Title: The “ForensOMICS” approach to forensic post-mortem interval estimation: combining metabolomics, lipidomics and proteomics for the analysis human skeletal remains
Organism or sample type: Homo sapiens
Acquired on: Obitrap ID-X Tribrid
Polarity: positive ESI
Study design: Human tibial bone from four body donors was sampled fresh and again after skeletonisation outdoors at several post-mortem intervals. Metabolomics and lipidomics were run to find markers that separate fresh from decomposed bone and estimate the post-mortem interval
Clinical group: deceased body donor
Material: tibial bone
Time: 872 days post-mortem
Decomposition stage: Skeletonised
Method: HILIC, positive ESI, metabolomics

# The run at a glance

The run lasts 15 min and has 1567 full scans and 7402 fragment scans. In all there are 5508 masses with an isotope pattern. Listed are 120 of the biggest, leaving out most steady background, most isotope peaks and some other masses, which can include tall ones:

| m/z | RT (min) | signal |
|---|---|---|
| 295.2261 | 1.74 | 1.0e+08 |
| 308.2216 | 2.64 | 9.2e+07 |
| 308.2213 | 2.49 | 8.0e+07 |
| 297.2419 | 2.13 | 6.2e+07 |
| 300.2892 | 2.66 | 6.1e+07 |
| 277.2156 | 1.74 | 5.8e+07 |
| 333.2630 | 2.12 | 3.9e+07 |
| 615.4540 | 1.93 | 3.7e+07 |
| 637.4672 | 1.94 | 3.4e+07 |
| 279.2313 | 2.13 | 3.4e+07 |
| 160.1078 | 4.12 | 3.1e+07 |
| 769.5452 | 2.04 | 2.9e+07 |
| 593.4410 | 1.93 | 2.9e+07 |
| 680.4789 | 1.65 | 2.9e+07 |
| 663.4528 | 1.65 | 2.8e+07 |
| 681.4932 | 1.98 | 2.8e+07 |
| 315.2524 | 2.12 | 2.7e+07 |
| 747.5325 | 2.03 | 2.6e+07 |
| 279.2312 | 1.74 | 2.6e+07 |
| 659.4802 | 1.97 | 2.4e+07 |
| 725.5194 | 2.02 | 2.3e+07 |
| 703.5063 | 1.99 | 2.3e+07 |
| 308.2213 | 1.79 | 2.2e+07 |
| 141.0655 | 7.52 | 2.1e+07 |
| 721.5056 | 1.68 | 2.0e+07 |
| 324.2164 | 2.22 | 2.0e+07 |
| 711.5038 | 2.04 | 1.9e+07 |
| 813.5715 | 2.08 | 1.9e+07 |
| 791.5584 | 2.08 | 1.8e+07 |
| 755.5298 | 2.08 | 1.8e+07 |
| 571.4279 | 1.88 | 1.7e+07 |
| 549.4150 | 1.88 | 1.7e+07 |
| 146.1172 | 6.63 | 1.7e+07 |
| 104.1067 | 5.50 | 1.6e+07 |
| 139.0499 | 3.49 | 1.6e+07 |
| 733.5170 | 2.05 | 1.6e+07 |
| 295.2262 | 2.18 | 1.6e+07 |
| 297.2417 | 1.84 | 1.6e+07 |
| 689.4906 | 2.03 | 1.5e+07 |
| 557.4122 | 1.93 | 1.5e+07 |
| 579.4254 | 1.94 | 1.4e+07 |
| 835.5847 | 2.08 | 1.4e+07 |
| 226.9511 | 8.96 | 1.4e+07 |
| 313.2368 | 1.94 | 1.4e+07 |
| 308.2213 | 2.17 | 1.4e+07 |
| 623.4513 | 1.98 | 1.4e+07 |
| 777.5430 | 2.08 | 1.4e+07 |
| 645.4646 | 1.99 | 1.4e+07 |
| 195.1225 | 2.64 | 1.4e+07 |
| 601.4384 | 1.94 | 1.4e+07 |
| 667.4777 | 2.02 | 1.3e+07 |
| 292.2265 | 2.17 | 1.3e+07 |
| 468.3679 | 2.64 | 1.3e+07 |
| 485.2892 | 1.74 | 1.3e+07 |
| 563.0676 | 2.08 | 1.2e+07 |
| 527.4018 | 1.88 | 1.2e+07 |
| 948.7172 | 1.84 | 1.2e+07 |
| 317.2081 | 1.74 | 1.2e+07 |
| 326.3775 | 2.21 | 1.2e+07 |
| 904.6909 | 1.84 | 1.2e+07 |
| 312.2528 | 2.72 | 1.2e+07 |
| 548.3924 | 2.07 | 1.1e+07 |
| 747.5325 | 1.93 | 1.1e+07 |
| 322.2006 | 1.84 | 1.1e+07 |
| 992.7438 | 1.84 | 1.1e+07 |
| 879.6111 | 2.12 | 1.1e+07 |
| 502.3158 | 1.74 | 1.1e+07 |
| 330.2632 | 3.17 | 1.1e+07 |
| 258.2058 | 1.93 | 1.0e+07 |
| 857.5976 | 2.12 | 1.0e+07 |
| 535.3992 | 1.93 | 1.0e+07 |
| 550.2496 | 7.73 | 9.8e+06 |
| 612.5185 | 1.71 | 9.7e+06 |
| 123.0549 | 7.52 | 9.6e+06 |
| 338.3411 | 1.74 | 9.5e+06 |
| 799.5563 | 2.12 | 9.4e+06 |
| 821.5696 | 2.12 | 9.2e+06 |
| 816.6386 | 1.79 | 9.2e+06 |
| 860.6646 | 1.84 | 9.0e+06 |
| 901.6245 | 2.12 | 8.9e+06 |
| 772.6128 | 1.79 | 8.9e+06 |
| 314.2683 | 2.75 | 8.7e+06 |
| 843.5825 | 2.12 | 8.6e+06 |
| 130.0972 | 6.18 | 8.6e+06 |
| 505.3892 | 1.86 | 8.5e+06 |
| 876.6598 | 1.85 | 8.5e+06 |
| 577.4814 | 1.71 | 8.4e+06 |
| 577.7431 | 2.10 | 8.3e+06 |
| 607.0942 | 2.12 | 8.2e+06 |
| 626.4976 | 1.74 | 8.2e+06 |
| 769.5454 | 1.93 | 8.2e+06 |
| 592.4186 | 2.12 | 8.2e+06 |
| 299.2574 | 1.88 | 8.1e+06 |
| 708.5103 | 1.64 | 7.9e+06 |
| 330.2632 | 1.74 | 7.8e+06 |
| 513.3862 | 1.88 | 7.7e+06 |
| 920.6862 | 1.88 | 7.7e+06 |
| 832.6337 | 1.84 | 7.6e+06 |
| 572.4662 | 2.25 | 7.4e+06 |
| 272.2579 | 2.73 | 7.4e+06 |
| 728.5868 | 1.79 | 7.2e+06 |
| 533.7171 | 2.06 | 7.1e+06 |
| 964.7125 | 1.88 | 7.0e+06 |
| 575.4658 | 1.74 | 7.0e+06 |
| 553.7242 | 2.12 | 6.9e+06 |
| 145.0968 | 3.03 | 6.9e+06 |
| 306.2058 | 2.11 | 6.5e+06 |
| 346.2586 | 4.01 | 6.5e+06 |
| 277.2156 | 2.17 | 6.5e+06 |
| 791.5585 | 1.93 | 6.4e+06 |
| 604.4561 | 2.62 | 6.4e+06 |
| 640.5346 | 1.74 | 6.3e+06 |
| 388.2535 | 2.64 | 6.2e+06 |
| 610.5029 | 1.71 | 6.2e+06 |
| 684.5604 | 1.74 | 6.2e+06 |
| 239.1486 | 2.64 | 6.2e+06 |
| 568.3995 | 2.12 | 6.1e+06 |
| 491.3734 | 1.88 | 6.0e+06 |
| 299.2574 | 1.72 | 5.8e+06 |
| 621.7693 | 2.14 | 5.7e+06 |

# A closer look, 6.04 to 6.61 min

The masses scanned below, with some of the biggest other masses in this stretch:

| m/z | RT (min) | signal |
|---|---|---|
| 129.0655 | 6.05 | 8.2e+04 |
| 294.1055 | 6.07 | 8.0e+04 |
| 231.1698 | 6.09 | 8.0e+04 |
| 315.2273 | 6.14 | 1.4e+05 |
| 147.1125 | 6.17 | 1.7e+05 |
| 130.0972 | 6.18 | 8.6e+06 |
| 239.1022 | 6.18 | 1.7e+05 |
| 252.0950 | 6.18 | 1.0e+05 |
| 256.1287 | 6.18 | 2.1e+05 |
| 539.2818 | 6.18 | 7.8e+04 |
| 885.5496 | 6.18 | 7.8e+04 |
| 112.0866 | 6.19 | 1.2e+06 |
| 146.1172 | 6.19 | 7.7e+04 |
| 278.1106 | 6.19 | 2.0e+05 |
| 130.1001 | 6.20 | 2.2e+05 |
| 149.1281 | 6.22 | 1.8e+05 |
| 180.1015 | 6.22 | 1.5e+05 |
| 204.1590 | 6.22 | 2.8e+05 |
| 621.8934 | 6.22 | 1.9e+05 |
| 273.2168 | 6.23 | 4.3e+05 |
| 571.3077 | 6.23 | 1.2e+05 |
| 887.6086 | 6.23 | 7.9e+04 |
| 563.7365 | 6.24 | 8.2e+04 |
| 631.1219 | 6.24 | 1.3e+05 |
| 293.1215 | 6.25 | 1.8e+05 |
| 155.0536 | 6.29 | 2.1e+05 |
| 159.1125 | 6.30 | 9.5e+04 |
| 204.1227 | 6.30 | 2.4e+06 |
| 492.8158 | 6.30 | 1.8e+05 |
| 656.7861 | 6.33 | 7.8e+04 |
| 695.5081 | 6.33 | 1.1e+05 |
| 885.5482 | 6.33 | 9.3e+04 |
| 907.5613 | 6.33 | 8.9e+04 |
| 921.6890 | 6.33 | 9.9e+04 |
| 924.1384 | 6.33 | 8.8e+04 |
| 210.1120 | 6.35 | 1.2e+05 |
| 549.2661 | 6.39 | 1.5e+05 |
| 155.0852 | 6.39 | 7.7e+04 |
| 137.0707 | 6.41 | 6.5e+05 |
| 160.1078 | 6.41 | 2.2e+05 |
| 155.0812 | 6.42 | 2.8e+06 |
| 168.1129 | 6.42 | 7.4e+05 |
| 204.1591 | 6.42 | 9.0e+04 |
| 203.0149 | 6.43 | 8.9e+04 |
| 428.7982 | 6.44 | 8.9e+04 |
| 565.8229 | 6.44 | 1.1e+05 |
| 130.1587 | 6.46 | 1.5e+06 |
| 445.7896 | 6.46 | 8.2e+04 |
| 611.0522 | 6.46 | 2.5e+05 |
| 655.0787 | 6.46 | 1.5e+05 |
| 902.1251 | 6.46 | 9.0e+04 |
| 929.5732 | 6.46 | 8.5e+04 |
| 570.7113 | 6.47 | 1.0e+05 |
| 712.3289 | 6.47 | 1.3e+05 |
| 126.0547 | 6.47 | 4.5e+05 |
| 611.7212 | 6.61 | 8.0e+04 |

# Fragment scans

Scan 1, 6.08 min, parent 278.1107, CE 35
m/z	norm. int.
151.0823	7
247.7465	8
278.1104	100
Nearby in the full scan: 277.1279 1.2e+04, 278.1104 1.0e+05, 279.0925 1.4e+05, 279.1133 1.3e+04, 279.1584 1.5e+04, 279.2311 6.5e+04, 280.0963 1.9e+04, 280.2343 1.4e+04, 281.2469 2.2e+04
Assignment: Ion formula C11H17N3NaO4+; adduct and structure open. This ion alone may not settle the call.

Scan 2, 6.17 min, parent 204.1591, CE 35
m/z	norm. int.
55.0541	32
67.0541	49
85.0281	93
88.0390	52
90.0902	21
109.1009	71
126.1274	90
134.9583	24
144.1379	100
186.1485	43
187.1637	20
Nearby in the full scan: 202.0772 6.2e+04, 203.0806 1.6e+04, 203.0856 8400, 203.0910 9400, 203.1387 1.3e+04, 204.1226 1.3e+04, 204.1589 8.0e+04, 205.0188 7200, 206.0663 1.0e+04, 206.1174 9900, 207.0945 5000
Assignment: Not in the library, but it fragments like 2-amino-3-hydroxynonanoic acid (CCCCCCC(O)C(N)C(=O)O) offset by +14.0157 = +CH2. Formula C10H21NO3, [M+H]+. The link is tentative.
Peaks: 55.0541: C4H7+ | 67.0541: C5H7+ | 88.0390: C3H6NO2+ | 109.1009: C8H13+ | 126.1274: C8H16N+ | 144.1379: C8H18NO+ | 186.1485: C10H20NO2+

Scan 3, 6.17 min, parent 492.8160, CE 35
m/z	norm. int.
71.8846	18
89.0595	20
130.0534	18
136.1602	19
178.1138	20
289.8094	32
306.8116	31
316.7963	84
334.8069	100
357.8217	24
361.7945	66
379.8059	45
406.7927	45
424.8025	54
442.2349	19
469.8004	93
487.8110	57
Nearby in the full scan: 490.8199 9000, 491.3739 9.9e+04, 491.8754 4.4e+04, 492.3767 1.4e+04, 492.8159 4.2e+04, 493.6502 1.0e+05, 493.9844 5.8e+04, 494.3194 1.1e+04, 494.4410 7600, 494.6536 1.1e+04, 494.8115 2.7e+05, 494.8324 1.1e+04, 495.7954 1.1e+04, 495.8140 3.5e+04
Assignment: Likely inorganic or metal-containing ion. Confidence 0.80.

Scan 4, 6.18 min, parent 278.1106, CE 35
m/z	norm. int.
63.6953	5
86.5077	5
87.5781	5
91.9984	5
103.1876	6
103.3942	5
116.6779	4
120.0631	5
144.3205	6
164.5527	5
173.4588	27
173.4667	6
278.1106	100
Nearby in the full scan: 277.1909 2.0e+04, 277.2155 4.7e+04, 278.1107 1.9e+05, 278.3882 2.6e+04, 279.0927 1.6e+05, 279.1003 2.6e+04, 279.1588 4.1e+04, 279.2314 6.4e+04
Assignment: Ion formula C11H17N3NaO4+; adduct and structure open. This ion alone may not settle the call.

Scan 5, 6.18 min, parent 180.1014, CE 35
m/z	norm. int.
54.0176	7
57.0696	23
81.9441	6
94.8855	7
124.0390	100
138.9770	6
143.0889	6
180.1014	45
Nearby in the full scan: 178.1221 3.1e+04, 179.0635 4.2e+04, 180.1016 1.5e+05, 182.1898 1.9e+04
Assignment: Ion C10H14NO2+, likely [M+H]+ of C10H13NO2; structure open. Confidence 0.88.
Possible structures for C10H13NO2 [M+H]+ (probability): 27% butyl pyridine-4-carboxylate, CCCCOC(=O)c1ccncc1 | 10% 1-(2-methylpropoxy)-4-nitrosobenzene, CC(C)COc1ccc(N=O)cc1 | 63% not listed
Peaks: 57.0696: C4H9+ | 124.0390: C6H6NO2+ | 180.1014: precursor

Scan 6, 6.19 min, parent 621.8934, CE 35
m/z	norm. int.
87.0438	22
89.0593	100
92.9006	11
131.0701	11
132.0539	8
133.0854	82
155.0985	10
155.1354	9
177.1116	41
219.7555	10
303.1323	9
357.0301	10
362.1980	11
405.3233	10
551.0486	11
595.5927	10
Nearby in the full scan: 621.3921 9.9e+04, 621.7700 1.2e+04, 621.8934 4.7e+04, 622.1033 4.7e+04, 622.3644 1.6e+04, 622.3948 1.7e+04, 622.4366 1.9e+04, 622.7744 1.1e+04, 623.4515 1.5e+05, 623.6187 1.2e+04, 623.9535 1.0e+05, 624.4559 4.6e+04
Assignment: Unassigned. The spectrum may be mixed.

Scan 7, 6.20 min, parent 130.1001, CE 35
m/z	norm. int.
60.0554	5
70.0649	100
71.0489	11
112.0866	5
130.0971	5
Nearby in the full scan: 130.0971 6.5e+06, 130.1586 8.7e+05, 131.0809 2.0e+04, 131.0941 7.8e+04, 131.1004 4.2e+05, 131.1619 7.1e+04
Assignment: Ion C5H12N3O+, likely [M+H]+ of C5H11N3O; structure open. Confidence 0.85. The spectrum may be mixed.
Peaks: 70.0649: C4H8N+ | 71.0489: C4H7O+ | 112.0866: C5H10N3+ | 130.0971: precursor

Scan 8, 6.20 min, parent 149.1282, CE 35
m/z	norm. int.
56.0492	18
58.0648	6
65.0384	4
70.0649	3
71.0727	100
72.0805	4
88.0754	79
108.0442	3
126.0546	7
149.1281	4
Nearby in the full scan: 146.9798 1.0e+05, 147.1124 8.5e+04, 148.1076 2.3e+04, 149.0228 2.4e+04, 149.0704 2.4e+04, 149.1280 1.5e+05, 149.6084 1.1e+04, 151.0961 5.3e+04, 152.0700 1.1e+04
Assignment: Ion C6H17N2O2+, likely [M+H]+ of C6H16N2O2; structure open. Confidence 0.89.
Possible structures for C6H16N2O2 [M+H]+ (probability): 19% N,N,N',N'-tetramethylethane-1,2-diamine oxide, C[N+](C)([O-])CC[N+](C)(C)[O-] (in silico) | 8% N'-ethyl-N-methylpropane-1,3-diamine oxide, CC[NH+]([O-])CCC[NH+](C)[O-] | 7% N-ethyl-N-[2-[ethyl(hydroxy)amino]ethyl]hydroxylamine, CCN(O)CCN(O)CC | 66% not listed
Peaks: 56.0492: C3H6N+ | 58.0648: C3H8N+ | 72.0805: C4H10N+ | 88.0754: C4H10NO+ | 149.1281: precursor

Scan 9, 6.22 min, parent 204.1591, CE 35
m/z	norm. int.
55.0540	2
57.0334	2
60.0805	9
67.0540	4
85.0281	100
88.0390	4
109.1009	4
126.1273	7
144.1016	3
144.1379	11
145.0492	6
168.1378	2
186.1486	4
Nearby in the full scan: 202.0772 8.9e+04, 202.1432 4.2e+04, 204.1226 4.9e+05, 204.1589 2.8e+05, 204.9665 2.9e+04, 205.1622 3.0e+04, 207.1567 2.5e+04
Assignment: Ion formula C10H22NO3+; adduct and structure open. Confidence 0.99.
Peaks: 60.0805: C3H10N+ | 67.0540: C5H7+ | 85.0281: C4H5O2+ | 126.1273: C8H16N+ | 144.1379: C8H18NO+ | 186.1486: C10H20NO2+

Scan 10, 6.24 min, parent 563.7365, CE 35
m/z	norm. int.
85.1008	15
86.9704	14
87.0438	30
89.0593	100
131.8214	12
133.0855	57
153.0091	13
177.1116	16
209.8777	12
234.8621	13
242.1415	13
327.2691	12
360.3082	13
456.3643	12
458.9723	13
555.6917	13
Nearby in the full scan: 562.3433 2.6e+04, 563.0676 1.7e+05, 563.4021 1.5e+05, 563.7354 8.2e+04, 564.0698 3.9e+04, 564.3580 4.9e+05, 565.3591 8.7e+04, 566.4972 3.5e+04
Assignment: No confident match or formula. The spectrum may be mixed.

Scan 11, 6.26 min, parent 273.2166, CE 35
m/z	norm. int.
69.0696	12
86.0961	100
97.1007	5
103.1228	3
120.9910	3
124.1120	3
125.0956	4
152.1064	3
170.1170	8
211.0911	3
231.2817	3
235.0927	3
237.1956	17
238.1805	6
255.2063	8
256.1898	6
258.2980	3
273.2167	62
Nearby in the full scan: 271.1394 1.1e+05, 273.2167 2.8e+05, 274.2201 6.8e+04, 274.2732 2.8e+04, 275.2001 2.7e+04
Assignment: Ion C14H29N2O3+, likely [M+H]+ of C14H28N2O3; structure open. Confidence 0.97. Likely class: Fatty Acyls.
Possible structures for C14H28N2O3 [M+H]+ (probability): 20% NCCCCCNC(=O)CCCCCCCC(=O)O (in silico) | 80% not listed
Peaks: 69.0696: C5H9+ | 86.0961: C5H12N+ | 97.1007: C7H13+ | 170.1170: C9H16NO2+ | 237.1956: C14H25N2O+ | 255.2063: C14H27N2O2+ | 256.1898: C14H26NO3+ | 273.2167: precursor

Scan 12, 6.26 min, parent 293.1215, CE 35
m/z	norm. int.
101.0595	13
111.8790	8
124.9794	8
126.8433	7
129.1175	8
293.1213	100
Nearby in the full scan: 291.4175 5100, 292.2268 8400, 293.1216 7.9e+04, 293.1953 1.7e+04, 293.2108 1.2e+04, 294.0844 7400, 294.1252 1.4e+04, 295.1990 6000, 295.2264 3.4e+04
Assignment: Ion formula C11H18N4NaO4+; adduct and structure open. This ion alone may not settle the call.

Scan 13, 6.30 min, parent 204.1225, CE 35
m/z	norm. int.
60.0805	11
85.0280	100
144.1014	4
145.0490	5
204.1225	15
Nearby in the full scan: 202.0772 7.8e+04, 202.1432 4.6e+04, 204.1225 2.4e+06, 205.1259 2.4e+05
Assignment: Neutral formula C9H17NO4 ([M+H]+); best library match Acetylcarnitine, SMILES CC(=O)OC(CC(=O)[O-])C[N+](C)(C)C. Compound class: Fatty Acyls.
Peaks: 60.0805: C3H10N+ protonated trimethylamine | 85.0280: C4H5O2+ acylcarnitine marker | 144.1014: C7H14NO2+ | 145.0490: C6H9O4+ | 204.1225: precursor

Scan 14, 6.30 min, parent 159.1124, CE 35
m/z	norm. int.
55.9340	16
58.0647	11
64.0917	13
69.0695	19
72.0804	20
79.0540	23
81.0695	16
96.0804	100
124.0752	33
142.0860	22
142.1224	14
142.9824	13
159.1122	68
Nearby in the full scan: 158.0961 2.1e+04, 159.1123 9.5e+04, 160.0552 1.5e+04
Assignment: Ion formula C7H15N2O2+; adduct and structure open. Confidence 0.98.
Possible structures for C7H14N2O2 [M+H]+ (probability): 8% 7-amino-2-iminoheptanoic acid, N=C(CCCCCN)C(=O)O | 8% CC(=N)CCCC(N)C(=O)O (in silico) | 5% 7-amino-7-iminoheptanoic acid, N=C(N)CCCCCC(=O)O | 79% not listed
Peaks: 58.0647: C3H8N+ | 69.0695: C5H9+ | 72.0804: C4H10N+ | 79.0540: C6H7+ | 81.0695: C6H9+ | 96.0804: C6H10N+ | 124.0752: C7H10NO+ | 142.0860: C7H12NO2+ | 159.1122: precursor

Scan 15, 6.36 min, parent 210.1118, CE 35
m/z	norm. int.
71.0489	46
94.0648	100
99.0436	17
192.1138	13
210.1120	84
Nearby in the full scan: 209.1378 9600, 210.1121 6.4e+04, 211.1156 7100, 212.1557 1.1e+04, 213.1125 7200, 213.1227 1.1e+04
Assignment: Ion formula C11H16NO3+; adduct and structure open. Confidence 0.98.
Peaks: 71.0489: C4H7O+ | 94.0648: C6H8N+ | 99.0436: C5H7O2+ | 210.1120: precursor

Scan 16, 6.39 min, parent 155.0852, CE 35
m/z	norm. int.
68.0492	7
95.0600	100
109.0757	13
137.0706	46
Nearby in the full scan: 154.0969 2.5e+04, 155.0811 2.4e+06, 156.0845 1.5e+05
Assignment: Best ion formula, uncertain: C12H11+. Some main peaks are unassigned, so the spectrum may be mixed. The spectrum may be mixed.

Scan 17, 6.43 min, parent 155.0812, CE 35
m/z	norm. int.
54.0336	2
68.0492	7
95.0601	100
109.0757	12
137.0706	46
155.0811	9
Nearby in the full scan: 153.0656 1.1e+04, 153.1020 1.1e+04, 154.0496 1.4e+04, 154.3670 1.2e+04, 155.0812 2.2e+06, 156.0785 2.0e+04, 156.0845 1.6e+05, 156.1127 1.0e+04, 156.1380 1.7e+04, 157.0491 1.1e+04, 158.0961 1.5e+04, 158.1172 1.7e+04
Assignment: Ion C7H11N2O2+, likely [M+H]+ of C7H10N2O2; structure open. Confidence 1.00.
Possible structures for C7H10N2O2 [M+H]+ (probability): 23% 3-(1-methylimidazol-4-yl)propanoic acid, Cn1cnc(CCC(=O)O)c1 | 77% not listed
Peaks: 68.0492: C4H6N+ | 95.0601: C5H7N2+ | 109.0757: C6H9N2+ | 137.0706: C7H9N2O+ | 155.0811: precursor

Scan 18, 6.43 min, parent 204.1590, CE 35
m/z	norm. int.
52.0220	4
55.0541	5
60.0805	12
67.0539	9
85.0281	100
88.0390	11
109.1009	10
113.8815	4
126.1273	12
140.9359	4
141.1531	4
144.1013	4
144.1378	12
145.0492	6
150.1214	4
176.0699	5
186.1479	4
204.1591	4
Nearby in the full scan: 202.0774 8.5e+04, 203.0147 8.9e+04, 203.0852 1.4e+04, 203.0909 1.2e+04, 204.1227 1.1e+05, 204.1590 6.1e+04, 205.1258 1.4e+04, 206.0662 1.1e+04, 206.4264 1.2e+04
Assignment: Ion formula C10H22NO3+; adduct and structure open. Confidence 0.99.
Peaks: 55.0541: C4H7+ | 60.0805: C3H10N+ | 67.0539: C5H7+ | 85.0281: C4H5O2+ | 88.0390: C3H6NO2+ | 109.1009: C8H13+ | 126.1273: C8H16N+ | 144.1013: C7H14NO2+ | 144.1378: C8H18NO+ | 204.1591: precursor

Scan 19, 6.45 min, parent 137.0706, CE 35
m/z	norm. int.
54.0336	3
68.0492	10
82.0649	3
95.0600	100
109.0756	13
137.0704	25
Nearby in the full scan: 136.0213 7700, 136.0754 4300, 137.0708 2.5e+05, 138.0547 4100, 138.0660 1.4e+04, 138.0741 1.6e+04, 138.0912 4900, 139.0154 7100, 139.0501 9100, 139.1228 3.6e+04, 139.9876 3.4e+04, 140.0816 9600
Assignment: Comes out with scan 17, and together they fit one molecule, C7H10N2O2, as [M+H]+ there and [M+H-H2O]+ here. That would make the ion C7H9N2O+.
Peaks: 68.0492: C4H6N+ | 95.0600: C5H7N2+ | 109.0756: C6H9N2+ | 137.0704: precursor

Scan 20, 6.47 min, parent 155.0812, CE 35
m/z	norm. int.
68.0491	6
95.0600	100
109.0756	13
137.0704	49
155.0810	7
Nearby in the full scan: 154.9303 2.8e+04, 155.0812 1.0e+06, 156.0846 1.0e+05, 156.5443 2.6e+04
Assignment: Ion C7H11N2O2+, likely [M+H]+ of C7H10N2O2; structure open. Confidence 1.00.
Possible structures for C7H10N2O2 [M+H]+ (probability): 23% 3-(1-methylimidazol-4-yl)propanoic acid, Cn1cnc(CCC(=O)O)c1 | 77% not listed
Peaks: 68.0491: C4H6N+ | 95.0600: C5H7N2+ | 109.0756: C6H9N2+ | 137.0704: C7H9N2O+ | 155.0810: precursor

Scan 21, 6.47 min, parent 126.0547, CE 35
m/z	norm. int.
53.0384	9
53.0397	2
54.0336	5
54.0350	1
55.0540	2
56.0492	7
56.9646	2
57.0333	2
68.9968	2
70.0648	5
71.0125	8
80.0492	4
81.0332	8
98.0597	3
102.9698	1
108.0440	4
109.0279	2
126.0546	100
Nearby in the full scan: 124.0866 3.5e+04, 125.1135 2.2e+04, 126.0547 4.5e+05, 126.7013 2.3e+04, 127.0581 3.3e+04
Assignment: Ion C6H8NO2+, likely [M+H]+ of C6H7NO2; structure open. Confidence 0.98.
Possible structures for C6H7NO2 [M+H]+ (probability): 6% 2-methyl-4H-1,4-oxazepin-5-one, CC1=CNC(=O)C=CO1 | 4% Cc1occc(=O)c1N (in silico) | 3% Cc1c(N)occc1=O (in silico) | 87% not listed
Peaks: 53.0384: C4H5+ | 54.0336: C3H4N+ | 55.0540: C4H7+ | 56.0492: C3H6N+ | 57.0333: C3H5O+ | 68.9968: C3HO2+ | 70.0648: C4H8N+ | 71.0125: C3H3O2+ | 80.0492: C5H6N+ | 81.0332: C5H5O+ | 98.0597: C5H8NO+ | 108.0440: C6H6NO+ | 109.0279: C6H5O2+ | 126.0546: precursor

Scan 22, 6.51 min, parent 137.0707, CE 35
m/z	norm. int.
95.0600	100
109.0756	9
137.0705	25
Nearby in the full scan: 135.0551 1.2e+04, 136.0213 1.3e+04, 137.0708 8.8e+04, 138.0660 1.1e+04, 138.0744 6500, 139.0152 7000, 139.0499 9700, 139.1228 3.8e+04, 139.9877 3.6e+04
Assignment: Elutes with scan 17, and the two masses fit one molecule, C7H10N2O2, as [M+H]+ there and [M+H-H2O]+ here. That would make the ion C7H9N2O+.
Peaks: 95.0600: C5H7N2+ | 109.0756: C6H9N2+ | 137.0705: precursor

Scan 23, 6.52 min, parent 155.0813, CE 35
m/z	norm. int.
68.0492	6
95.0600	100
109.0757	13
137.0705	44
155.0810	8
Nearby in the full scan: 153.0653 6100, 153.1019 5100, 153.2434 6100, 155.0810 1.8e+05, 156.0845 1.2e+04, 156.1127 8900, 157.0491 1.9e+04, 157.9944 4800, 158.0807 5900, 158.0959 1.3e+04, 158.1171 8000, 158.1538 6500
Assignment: Ion C7H11N2O2+, likely [M+H]+ of C7H10N2O2; structure open. Confidence 1.00.
Possible structures for C7H10N2O2 [M+H]+ (probability): 23% 3-(1-methylimidazol-4-yl)propanoic acid, Cn1cnc(CCC(=O)O)c1 | 77% not listed
Peaks: 68.0492: C4H6N+ | 95.0600: C5H7N2+ | 109.0757: C6H9N2+ | 137.0705: C7H9N2O+ | 155.0810: precursor

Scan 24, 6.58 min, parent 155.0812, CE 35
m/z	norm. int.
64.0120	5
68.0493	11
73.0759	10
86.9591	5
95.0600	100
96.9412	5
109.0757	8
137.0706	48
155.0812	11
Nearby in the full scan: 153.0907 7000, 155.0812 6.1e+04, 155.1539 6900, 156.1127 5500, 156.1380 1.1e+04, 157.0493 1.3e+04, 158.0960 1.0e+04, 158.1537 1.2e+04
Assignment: Ion C7H11N2O2+, likely [M+H]+ of C7H10N2O2; structure open. Confidence 0.99.
Possible structures for C7H10N2O2 [M+H]+ (probability): 23% 3-(1-methylimidazol-4-yl)propanoic acid, Cn1cnc(CCC(=O)O)c1 | 77% not listed
Peaks: 68.0493: C4H6N+ | 73.0759: C3H9N2+ | 95.0600: C5H7N2+ | 109.0757: C6H9N2+ | 137.0706: C7H9N2O+ | 155.0812: precursor

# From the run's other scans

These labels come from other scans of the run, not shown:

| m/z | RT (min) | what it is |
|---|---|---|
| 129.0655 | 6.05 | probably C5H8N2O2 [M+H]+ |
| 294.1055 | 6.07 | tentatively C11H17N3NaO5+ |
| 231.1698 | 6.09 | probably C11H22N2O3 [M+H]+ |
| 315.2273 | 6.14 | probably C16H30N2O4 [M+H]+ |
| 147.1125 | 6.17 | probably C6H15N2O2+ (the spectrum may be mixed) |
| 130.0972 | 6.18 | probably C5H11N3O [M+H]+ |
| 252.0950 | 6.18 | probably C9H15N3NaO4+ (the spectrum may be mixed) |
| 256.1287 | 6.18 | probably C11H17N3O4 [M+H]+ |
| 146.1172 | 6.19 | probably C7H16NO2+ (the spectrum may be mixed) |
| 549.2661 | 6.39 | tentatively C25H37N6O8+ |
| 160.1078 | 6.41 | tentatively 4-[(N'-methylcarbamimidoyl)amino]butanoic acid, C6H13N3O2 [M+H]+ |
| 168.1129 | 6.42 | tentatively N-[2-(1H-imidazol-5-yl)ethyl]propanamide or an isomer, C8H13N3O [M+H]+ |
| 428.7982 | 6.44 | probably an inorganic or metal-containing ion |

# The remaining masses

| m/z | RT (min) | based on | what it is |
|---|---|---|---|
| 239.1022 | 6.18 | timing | probably [M+H-NH3]+ of the molecule that gives 256.1287 (C11H17N3O4) |
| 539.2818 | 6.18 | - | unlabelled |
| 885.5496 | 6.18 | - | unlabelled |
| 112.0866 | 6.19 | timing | probably [M+H-H2O]+ of the molecule that gives 130.0972 (C5H11N3O) |
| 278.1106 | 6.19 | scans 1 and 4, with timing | probably [M+Na]+ of the molecule that gives 256.1287 (C11H17N3O4) |
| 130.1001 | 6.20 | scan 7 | probably C5H11N3O [M+H]+ (the spectrum may be mixed) |
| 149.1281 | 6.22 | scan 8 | probably C6H16N2O2 [M+H]+ |
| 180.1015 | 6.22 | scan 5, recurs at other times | probably C10H13NO2 [M+H]+ (perhaps background, or a peak's tail) |
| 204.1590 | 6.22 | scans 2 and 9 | probably C10H21NO3 [M+H]+ |
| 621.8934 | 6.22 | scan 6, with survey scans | probably an isotope peak of 621.3918 |
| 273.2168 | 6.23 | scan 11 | probably C14H28N2O3 [M+H]+ |
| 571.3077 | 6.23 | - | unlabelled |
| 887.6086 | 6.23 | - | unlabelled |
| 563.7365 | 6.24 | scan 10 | unlabelled |
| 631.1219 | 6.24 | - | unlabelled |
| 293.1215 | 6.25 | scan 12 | probably C11H18N4NaO4+ |
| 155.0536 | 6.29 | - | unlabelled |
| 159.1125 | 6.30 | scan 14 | C7H15N2O2+ |
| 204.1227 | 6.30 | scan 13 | putatively Acetylcarnitine, C9H17NO4 [M+H]+ |
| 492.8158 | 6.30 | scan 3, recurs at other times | probably an inorganic or metal-containing ion (perhaps background, or a peak's tail) |
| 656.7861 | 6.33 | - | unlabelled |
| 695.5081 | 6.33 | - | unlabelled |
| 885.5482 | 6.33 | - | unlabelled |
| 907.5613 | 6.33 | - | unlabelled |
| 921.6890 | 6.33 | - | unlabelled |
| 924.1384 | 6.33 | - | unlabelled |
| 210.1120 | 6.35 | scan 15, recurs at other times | C11H16NO3+ (perhaps background, or a peak's tail) |
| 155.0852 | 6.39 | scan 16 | tentatively C12H11+ (the spectrum may be mixed) |
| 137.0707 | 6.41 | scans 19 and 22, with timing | probably [M+H-H2O]+ of the molecule that gives 155.0812 (C7H10N2O2) |
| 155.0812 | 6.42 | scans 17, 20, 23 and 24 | probably C7H10N2O2 [M+H]+ |
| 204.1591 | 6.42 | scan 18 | C10H22NO3+ |
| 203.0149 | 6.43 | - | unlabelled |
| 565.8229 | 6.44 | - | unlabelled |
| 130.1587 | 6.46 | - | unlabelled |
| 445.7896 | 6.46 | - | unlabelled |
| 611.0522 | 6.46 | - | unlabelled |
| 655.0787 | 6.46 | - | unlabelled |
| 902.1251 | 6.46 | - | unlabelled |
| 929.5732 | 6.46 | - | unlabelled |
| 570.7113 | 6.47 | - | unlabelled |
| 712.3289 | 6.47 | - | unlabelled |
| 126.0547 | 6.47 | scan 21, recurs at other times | probably C6H7NO2 [M+H]+ (perhaps background, or a peak's tail) |
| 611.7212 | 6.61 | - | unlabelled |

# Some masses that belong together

- At 6.18 min, 2 masses probably come from one molecule, C5H11N3O: 130.0972 [M+H]+ and 112.0866 [M+H-H2O]+.
- At 6.18 min, 3 masses probably come from one molecule, C11H17N3O4: 256.1287 [M+H]+, 278.1106 [M+Na]+ and 239.1022 [M+H-NH3]+.
- At 6.42 min, 2 masses probably come from one molecule, C7H10N2O2: 155.0812 [M+H]+ and 137.0707 [M+H-H2O]+.